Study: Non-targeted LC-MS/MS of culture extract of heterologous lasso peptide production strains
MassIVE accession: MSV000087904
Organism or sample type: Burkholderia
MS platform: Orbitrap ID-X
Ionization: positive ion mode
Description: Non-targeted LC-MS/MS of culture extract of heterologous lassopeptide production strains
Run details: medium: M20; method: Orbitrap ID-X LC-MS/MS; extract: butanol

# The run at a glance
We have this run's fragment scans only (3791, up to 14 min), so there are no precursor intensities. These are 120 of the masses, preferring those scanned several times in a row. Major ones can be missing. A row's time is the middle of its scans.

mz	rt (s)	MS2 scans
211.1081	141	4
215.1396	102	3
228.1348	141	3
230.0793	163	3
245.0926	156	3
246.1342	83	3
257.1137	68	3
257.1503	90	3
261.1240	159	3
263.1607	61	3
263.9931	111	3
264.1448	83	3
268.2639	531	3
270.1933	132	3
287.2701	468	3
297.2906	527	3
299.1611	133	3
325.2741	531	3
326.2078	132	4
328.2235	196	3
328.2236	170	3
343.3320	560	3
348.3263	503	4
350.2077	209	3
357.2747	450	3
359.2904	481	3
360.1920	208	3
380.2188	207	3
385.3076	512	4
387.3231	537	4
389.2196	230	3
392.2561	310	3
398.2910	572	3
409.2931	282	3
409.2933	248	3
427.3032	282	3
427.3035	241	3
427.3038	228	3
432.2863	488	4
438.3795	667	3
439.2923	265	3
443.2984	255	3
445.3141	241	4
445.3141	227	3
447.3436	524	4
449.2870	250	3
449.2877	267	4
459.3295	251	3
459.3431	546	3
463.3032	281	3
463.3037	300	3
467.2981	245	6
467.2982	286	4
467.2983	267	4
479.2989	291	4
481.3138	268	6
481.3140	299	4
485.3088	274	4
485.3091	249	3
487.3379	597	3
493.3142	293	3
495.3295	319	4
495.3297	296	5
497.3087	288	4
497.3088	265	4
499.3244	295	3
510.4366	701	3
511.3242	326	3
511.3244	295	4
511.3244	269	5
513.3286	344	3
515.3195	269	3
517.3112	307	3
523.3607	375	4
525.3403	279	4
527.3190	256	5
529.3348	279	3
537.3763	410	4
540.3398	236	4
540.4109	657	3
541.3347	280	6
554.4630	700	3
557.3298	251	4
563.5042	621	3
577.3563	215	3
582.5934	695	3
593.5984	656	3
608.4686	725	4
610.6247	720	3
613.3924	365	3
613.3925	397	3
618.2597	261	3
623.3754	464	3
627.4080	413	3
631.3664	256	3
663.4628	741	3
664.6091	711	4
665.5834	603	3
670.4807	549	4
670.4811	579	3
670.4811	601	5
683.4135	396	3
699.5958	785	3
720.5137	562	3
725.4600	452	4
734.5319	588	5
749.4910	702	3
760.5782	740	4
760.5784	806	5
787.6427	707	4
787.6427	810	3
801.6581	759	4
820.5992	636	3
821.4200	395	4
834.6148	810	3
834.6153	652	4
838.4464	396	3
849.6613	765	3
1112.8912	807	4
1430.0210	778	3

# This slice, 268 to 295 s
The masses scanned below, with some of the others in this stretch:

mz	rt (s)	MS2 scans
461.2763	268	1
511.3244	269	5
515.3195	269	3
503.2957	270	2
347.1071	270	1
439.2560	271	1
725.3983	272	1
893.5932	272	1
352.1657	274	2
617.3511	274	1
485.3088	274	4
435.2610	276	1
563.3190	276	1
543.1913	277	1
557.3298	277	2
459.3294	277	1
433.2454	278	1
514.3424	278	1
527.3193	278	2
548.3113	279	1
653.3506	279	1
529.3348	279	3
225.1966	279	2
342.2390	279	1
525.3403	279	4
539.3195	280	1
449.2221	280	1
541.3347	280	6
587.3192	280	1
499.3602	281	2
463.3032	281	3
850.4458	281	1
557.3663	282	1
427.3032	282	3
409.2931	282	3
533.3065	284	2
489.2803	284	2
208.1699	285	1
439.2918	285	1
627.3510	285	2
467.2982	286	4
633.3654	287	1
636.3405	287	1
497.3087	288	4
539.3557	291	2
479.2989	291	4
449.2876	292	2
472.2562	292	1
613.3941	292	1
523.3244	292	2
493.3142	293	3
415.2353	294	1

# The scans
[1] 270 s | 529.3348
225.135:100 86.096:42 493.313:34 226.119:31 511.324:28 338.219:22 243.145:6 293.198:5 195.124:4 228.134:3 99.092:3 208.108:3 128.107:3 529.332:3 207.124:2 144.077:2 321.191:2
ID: Tentative composition C24H45N6O7+.
Peak assignments:
- m/z 86.096 C5H12N+
- m/z 195.124 C9H15N4O+
- m/z 225.135 C10H17N4O2+
- m/z 226.119 C10H16N3O3+
- m/z 243.145 C10H19N4O3+
- m/z 293.198 C15H25N4O2+
- m/z 338.219 C16H28N5O3+
- m/z 493.313 C24H41N6O5+ loss of 2 H2O
- m/z 511.324 C24H43N6O6+ loss of H2O
- m/z 529.332 C24H45N6O7+ (precursor)

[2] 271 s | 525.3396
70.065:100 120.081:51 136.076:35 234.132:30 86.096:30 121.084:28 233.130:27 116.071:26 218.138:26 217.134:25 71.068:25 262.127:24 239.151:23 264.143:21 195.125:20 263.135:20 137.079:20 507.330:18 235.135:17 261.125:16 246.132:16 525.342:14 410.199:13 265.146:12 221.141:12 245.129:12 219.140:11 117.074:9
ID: Neutral losses: H2O to 507.330. By mass alone: 136.076 C8H10NO+, 120.081 C8H10N+, 116.071 C5H10NO2+, 86.096 C5H12N+, 70.065 C4H8N+. Often a marker: 136.076 (tyrosine immonium), 120.081 (phenylalanine immonium), 86.096 (leucine or isoleucine immonium); isomers are possible.

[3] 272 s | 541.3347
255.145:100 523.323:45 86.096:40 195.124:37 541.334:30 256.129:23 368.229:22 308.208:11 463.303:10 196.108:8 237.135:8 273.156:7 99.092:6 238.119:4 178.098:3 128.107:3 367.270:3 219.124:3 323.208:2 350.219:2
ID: Formula candidates: C25H45N6O7+, score 0.18. Neutral losses: H2O to 523.323. By mass alone: 99.092 C5H11N2+, 86.096 C5H12N+. Often a marker: 86.096 (leucine or isoleucine immonium); isomers are possible.

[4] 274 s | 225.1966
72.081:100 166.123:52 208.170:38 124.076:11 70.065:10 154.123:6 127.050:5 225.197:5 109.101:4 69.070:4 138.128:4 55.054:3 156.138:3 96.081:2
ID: C13H25N2O+; most likely C13H24N2O as [M+H]+. No structure assigned.
Peak assignments:
- m/z 69.070 C5H9+
- m/z 70.065 C4H8N+
- m/z 72.081 C4H10N+
- m/z 109.101 C8H13+
- m/z 124.076 C7H10NO+
- m/z 138.128 C9H16N+ loss of C4H9NO
- m/z 154.123 C9H16NO+ loss of C4H9N
- m/z 166.123 C10H16NO+ loss of C3H9N
- m/z 208.170 C13H22NO+ loss of NH3
- m/z 225.197 C13H25N2O+ (precursor)

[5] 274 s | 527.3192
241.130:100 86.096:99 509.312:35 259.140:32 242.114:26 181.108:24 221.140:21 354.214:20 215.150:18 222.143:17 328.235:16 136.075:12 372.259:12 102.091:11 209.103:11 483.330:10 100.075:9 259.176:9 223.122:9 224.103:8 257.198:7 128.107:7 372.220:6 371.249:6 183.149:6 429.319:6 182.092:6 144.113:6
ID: Tentative composition C24H43N6O7+.
Peak assignments:
- m/z 86.096 C5H12N+
- m/z 100.075 C5H10NO+
- m/z 102.091 C5H12NO+
- m/z 128.107 C7H14NO+
- m/z 136.075 C8H10NO+
- m/z 144.113 C6H14N3O+
- m/z 181.108 C8H13N4O+
- m/z 182.092 C8H12N3O2+
- m/z 183.149 C10H19N2O+
- m/z 209.103 C9H13N4O2+
- m/z 215.150 C9H19N4O2+
- m/z 223.122 C15H15N2+
- m/z 224.103 C10H14N3O3+
- m/z 241.130 C10H17N4O3+
- m/z 242.114 C10H16N3O4+
- m/z 257.198 C12H25N4O2+
- m/z 259.140 C10H19N4O4+
- m/z 259.176 C11H23N4O3+
- m/z 328.235 C15H30N5O3+
- m/z 354.214 C16H28N5O4+
- m/z 371.249 C14H35N4O7+
- m/z 372.259 C17H34N5O4+
- m/z 429.319 C20H41N6O4+ loss of C4H2O3
- m/z 483.330 C23H43N6O5+ loss of CO2

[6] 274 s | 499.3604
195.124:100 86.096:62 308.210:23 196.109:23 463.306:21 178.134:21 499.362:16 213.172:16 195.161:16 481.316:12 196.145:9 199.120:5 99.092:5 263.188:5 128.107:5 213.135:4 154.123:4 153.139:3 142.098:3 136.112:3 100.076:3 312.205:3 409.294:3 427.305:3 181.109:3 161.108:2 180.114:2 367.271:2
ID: By mass alone: 99.092 C5H11N2+, 86.096 C5H12N+. Often a marker: 86.096 (leucine or isoleucine immonium); isomers are possible.

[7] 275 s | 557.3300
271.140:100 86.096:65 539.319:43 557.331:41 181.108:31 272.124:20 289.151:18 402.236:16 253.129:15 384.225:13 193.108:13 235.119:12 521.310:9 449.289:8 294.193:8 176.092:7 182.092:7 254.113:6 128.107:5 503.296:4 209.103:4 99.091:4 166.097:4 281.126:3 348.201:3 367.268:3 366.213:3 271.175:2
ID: Tentative composition C25H45N6O8+. This ion alone may not settle the call.
Peak assignments:
- m/z 86.096 C5H12N+
- m/z 128.107 C7H14NO+
- m/z 176.092 C7H14NO4+
- m/z 181.108 C8H13N4O+
- m/z 182.092 C8H12N3O2+
- m/z 193.108 C9H13N4O+
- m/z 235.119 C11H15N4O2+
- m/z 253.129 C11H17N4O3+
- m/z 254.113 C11H16N3O4+
- m/z 271.140 C11H19N4O4+
- m/z 272.124 C11H18N3O5+
- m/z 289.151 C11H21N4O5+
- m/z 294.193 C14H24N5O2+
- m/z 384.225 C17H30N5O5+
- m/z 503.296 C25H39N6O5+ loss of 3 H2O
- m/z 521.310 C25H41N6O6+ loss of 2 H2O
- m/z 539.319 C25H43N6O7+ loss of H2O
- m/z 557.331 C25H45N6O8+ (precursor)

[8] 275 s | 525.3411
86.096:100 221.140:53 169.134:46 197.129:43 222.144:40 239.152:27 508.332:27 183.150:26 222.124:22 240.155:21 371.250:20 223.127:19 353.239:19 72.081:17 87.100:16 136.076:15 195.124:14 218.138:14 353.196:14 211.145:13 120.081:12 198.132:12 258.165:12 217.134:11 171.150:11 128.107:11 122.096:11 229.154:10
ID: By mass alone: 171.150 C9H19N2O+, 169.134 C9H17N2O+, 136.076 C8H10NO+, 128.107 C7H14NO+, 122.096 C8H12N+, 120.081 C8H10N+, 86.096 C5H12N+, 72.081 C4H10N+. Often a marker: 86.096 (leucine or isoleucine immonium); isomers are possible.

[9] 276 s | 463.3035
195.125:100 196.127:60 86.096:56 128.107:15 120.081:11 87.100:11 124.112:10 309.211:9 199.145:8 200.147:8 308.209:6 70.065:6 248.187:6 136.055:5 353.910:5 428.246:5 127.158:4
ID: Tentative composition C23H39N6O4+.
Peak assignments:
- m/z 70.065 C4H8N+
- m/z 86.096 C5H12N+
- m/z 120.081 C8H10N+
- m/z 124.112 C8H14N+
- m/z 128.107 C7H14NO+
- m/z 195.125 C9H15N4O+
- m/z 248.187 C13H22N5+
- m/z 308.209 C15H26N5O2+

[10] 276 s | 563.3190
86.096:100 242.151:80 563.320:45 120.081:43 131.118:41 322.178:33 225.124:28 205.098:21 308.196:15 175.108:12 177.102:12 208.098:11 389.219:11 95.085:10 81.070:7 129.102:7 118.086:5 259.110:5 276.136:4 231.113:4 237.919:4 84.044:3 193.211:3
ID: Tentative composition C27H43N6O7+.
Peak assignments:
- m/z 81.070 C6H9+
- m/z 86.096 C5H12N+
- m/z 95.085 C7H11+
- m/z 118.086 C5H12NO2+
- m/z 120.081 C8H10N+
- m/z 129.102 C6H13N2O+
- m/z 131.118 C6H15N2O+
- m/z 175.108 C7H15N2O3+
- m/z 177.102 C10H13N2O+
- m/z 205.098 C11H13N2O2+
- m/z 208.098 C11H14NO3+
- m/z 225.124 C11H17N2O3+
- m/z 242.151 C11H20N3O3+
- m/z 308.196 C16H26N3O3+
- m/z 389.219 C20H29N4O4+
- m/z 563.320 C27H43N6O7+ (precursor)

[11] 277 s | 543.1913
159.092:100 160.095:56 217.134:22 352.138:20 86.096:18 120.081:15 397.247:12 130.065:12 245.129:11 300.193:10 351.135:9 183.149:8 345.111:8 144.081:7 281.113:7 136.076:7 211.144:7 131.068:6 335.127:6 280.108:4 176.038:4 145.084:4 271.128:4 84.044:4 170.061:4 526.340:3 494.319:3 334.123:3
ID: C26H31N4O7S+; most likely C26H30N4O7S as [M+H]+. No structure assigned. A better scan would help confirm this.
Peak assignments:
- m/z 86.096 C5H12N+
- m/z 120.081 C8H10N+
- m/z 130.065 C9H8N+
- m/z 136.076 C8H10NO+
- m/z 144.081 C10H10N+
- m/z 159.092 C10H11N2+
- m/z 176.038 C6H10NO3S+
- m/z 183.149 C10H19N2O+
- m/z 211.144 C11H19N2O2+
- m/z 217.134 C13H17N2O+
- m/z 245.129 C14H17N2O2+
- m/z 280.108 C16H14N3O2+
- m/z 281.113 C13H17N2O5+
- m/z 351.135 C20H19N2O4+
- m/z 352.138 C17H22NO7+
Chance of each structure for C26H30N4O7S [M+H]+:
- CS(=O)CCC(NC=O)C(=O)NC(Cc1c[nH]c2ccccc12)C(=O)NC(Cc1ccc(O)cc1)C(=O)O (in silico) 0.14
- something else 0.86

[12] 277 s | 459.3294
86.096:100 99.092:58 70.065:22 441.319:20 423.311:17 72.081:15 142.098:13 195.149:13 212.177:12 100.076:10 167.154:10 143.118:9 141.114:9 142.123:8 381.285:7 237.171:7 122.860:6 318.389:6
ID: Formula candidates: C21H43N6O5+, score 0.28. Neutral losses: H2O to 441.319. By mass alone: 167.154 C10H19N2+, 143.118 C7H15N2O+, 142.123 C8H16NO+, 100.076 C5H10NO+, 99.092 C5H11N2+, 86.096 C5H12N+, 72.081 C4H10N+, 70.065 C4H8N+. Often a marker: 86.096 (leucine or isoleucine immonium), 70.065 (proline immonium); isomers are possible.

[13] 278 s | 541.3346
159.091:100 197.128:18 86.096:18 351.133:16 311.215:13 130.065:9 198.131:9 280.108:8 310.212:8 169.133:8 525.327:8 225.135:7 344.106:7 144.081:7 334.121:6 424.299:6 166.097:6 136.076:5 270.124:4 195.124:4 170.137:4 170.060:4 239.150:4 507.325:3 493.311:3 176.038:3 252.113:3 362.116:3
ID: By mass alone: 169.133 C9H17N2O+, 166.097 C8H12N3O+, 159.091 C10H11N2+, 144.081 C10H10N+, 130.065 C9H8N+, 86.096 C5H12N+. Often a marker: 159.091 (tryptophan immonium), 86.096 (leucine or isoleucine immonium); isomers are possible.

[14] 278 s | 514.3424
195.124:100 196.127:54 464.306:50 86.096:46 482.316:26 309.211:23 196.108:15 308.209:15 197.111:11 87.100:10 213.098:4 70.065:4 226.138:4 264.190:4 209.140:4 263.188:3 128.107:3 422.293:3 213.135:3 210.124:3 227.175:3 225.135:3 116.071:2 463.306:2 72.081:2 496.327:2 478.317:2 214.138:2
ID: Neutral losses: CH4O to 482.316. By mass alone: 86.096 C5H12N+. Often a marker: 86.096 (leucine or isoleucine immonium); isomers are possible.

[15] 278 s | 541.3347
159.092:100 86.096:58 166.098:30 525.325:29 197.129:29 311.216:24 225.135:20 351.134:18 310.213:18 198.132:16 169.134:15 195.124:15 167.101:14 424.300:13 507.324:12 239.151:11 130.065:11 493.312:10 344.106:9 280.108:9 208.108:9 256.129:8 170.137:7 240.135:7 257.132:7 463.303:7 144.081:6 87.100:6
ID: By mass alone: 169.134 C9H17N2O+, 166.098 C8H12N3O+, 159.092 C10H11N2+, 144.081 C10H10N+, 130.065 C9H8N+, 86.096 C5H12N+. Often a marker: 159.092 (tryptophan immonium), 86.096 (leucine or isoleucine immonium); isomers are possible.

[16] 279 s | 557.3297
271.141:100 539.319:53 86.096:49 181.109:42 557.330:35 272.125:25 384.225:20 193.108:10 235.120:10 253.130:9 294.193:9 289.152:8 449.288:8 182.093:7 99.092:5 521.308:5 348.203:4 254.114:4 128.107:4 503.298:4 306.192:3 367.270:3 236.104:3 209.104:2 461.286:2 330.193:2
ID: Neutral losses: H2O to 539.319. By mass alone: 86.096 C5H12N+. Often a marker: 86.096 (leucine or isoleucine immonium); isomers are possible.

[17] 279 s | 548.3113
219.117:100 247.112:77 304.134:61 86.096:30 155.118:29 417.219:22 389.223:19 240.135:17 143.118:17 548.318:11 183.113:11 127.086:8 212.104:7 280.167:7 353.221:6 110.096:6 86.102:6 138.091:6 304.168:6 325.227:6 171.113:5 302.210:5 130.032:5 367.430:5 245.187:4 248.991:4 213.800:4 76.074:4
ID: By mass alone: 171.113 C8H15N2O2+, 155.118 C8H15N2O+, 143.118 C7H15N2O+, 86.096 C5H12N+. Often a marker: 86.096 (leucine or isoleucine immonium); isomers are possible.

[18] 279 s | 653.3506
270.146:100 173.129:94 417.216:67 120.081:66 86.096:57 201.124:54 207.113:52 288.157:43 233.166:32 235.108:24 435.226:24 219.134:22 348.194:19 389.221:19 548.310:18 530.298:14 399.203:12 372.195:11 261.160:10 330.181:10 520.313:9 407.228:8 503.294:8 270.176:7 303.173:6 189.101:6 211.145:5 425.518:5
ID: Tentative composition C30H49N6O10+.
Peak assignments:
- m/z 86.096 C5H12N+
- m/z 120.081 C8H10N+
- m/z 173.129 C8H17N2O2+
- m/z 201.124 C9H17N2O3+
- m/z 207.113 C11H15N2O2+
- m/z 211.145 C11H19N2O2+
- m/z 233.166 C14H21N2O+
- m/z 235.108 C12H15N2O3+
- m/z 261.160 C15H21N2O2+
- m/z 270.146 C12H20N3O4+
- m/z 270.176 C8H24N5O5+
- m/z 303.173 C22H23O+
- m/z 330.181 C18H24N3O3+
- m/z 389.221 C22H31NO5+•
- m/z 417.216 C23H31NO6+•
- m/z 435.226 C23H33NO7+•
Chance of each structure for C30H48N6O10 [M+H]+:
- CCC(C)C(NC(=O)C(N)CO)C(=O)NC(CO)C(=O)NC(Cc1ccccc1)C(=O)NC(C(=O)NC(C(=O)O)C(C)O)C(C)C (in silico) 0.11
- something else 0.89

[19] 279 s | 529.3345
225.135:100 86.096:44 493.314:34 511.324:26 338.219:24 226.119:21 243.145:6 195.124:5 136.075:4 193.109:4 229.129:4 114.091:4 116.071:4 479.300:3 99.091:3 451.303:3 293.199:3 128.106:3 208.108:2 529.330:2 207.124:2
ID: Tentative composition C24H45N6O7+.
Peak assignments:
- m/z 86.096 C5H12N+
- m/z 136.075 C8H10NO+
- m/z 193.109 C9H13N4O+
- m/z 195.124 C9H15N4O+
- m/z 225.135 C10H17N4O2+
- m/z 226.119 C10H16N3O3+
- m/z 243.145 C10H19N4O3+
- m/z 338.219 C16H28N5O3+
- m/z 493.314 C24H41N6O5+ loss of 2 H2O
- m/z 511.324 C24H43N6O6+ loss of H2O
- m/z 529.330 C24H45N6O7+ (precursor)

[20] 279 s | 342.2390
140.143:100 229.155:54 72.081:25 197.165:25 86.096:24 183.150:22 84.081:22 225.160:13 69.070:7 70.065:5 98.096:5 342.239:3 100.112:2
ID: C17H32N3O4+; most likely C17H31N3O4 as [M+H]+. No structure assigned. Class: Carboxylic acids and derivatives.
Peak assignments:
- m/z 69.070 C5H9+
- m/z 70.065 C4H8N+
- m/z 72.081 C4H10N+
- m/z 84.081 C5H10N+
- m/z 86.096 C5H12N+
- m/z 98.096 C6H12N+
- m/z 140.143 C9H18N+
- m/z 183.150 C10H19N2O+
- m/z 197.165 C11H21N2O+
- m/z 225.160 C12H21N2O2+
- m/z 229.155 C11H21N2O3+
- m/z 342.239 C17H32N3O4+ (precursor)

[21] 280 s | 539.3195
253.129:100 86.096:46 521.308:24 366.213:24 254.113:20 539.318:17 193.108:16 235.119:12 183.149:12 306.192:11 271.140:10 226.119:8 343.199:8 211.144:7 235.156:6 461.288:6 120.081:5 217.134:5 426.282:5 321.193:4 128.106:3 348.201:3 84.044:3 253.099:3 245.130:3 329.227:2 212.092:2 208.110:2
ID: Tentative composition C25H43N6O7+. A better scan would help confirm this.
Peak assignments:
- m/z 86.096 C5H12N+
- m/z 120.081 C8H10N+
- m/z 183.149 C10H19N2O+
- m/z 193.108 C9H13N4O+
- m/z 211.144 C11H19N2O2+
- m/z 217.134 C13H17N2O+
- m/z 226.119 C10H16N3O3+
- m/z 235.119 C11H15N4O2+
- m/z 235.156 C12H19N4O+
- m/z 253.129 C11H17N4O3+
- m/z 254.113 C11H16N3O4+
- m/z 271.140 C11H19N4O4+
- m/z 366.213 C17H28N5O4+
- m/z 461.288 C23H37N6O4+ loss of C2H6O3
- m/z 521.308 C25H41N6O6+ loss of H2O
- m/z 539.318 C25H43N6O7+ (precursor)

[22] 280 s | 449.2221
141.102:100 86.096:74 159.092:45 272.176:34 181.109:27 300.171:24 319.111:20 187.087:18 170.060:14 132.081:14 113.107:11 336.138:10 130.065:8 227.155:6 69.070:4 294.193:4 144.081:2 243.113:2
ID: C22H33N4O4S+; most likely C22H32N4O4S as [M+H]+. No structure assigned.
Peak assignments:
- m/z 69.070 C5H9+
- m/z 86.096 C5H12N+
- m/z 113.107 C6H13N2+
- m/z 130.065 C9H8N+
- m/z 132.081 C9H10N+
- m/z 141.102 C7H13N2O+
- m/z 159.092 C10H11N2+
- m/z 181.109 C8H13N4O+
- m/z 187.087 C11H11N2O+
- m/z 227.155 C15H19N2+
- m/z 272.176 C16H22N3O+
- m/z 300.171 C17H22N3O2+
- m/z 319.111 C16H19N2O3S+
- m/z 336.138 C16H22N3O3S+
Chance of each structure for C22H32N4O4S [M+H]+:
- CCC(C)C(N)C(=O)NC(Cc1c[nH]c2ccccc12)C(=O)NC(CCSC)C(=O)O 0.18
- CSCCC(NC(=O)C(Cc1c[nH]c2ccccc12)NC(=O)C(N)CC(C)C)C(=O)O 0.05
- something else 0.77

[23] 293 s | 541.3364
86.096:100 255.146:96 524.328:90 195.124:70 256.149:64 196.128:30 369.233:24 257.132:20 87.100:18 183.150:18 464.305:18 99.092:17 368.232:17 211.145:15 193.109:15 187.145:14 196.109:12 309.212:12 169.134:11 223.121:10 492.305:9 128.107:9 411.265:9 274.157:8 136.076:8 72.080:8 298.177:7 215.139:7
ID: By mass alone: 169.134 C9H17N2O+, 136.076 C8H10NO+, 128.107 C7H14NO+, 99.092 C5H11N2+, 86.096 C5H12N+, 72.080 C4H10N+. Often a marker: 86.096 (leucine or isoleucine immonium); isomers are possible.

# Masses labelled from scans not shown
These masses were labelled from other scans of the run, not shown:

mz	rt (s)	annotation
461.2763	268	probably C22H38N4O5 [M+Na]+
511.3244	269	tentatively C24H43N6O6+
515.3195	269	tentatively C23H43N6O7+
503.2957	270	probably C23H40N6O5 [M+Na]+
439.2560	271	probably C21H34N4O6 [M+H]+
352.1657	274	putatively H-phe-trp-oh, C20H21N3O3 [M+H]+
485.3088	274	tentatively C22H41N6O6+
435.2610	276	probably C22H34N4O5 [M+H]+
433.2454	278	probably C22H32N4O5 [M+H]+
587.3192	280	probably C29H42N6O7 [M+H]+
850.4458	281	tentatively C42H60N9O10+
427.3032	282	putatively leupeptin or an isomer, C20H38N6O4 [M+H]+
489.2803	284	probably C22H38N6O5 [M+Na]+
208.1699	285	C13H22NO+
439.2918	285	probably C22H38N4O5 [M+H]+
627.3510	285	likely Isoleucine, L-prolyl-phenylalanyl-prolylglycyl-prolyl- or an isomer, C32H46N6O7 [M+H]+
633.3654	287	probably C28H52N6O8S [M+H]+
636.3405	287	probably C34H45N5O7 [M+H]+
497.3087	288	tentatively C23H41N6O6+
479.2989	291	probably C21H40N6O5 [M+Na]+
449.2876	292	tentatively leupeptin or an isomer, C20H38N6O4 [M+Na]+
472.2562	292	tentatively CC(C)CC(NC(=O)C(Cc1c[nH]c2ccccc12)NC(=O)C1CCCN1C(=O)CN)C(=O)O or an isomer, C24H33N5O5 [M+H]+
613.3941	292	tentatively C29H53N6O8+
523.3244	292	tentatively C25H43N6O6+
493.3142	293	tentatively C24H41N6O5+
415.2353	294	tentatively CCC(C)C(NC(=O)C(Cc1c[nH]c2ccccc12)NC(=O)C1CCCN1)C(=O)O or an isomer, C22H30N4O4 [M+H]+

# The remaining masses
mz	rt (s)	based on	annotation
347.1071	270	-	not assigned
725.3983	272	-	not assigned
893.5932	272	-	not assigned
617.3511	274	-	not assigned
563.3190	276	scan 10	tentatively C27H43N6O7+
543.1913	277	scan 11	probably C26H30N4O7S [M+H]+
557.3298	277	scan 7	tentatively C25H45N6O8+
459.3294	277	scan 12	not assigned
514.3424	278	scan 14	not assigned
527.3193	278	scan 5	tentatively C24H43N6O7+
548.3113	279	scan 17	not assigned
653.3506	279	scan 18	tentatively C30H49N6O10+
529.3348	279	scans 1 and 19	tentatively C24H45N6O7+
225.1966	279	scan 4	probably C13H24N2O [M+H]+
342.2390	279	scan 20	probably C17H31N3O4 [M+H]+
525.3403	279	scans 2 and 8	not assigned
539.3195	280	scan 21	tentatively C25H43N6O7+
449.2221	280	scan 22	probably C22H32N4O4S [M+H]+
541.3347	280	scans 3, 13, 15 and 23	not assigned
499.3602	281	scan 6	not assigned
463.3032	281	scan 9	tentatively C23H39N6O4+
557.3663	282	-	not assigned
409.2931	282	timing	probably [M+H-H2O]+ of the molecule that gives 427.3032 (putatively leupeptin or an isomer)
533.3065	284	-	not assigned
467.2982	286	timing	probably [M+H]+ of the molecule that gives 489.2803 (C22H38N6O5)
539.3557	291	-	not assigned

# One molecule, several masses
- At 282 s, 2 masses probably come from one molecule, putatively leupeptin or an isomer (C20H38N6O4): 427.3032 [M+H]+ and 409.2931 [M+H-H2O]+.
- At 284 s, 2 masses probably come from one molecule, C22H38N6O5: 489.2803 [M+Na]+ and 467.2982 [M+H]+.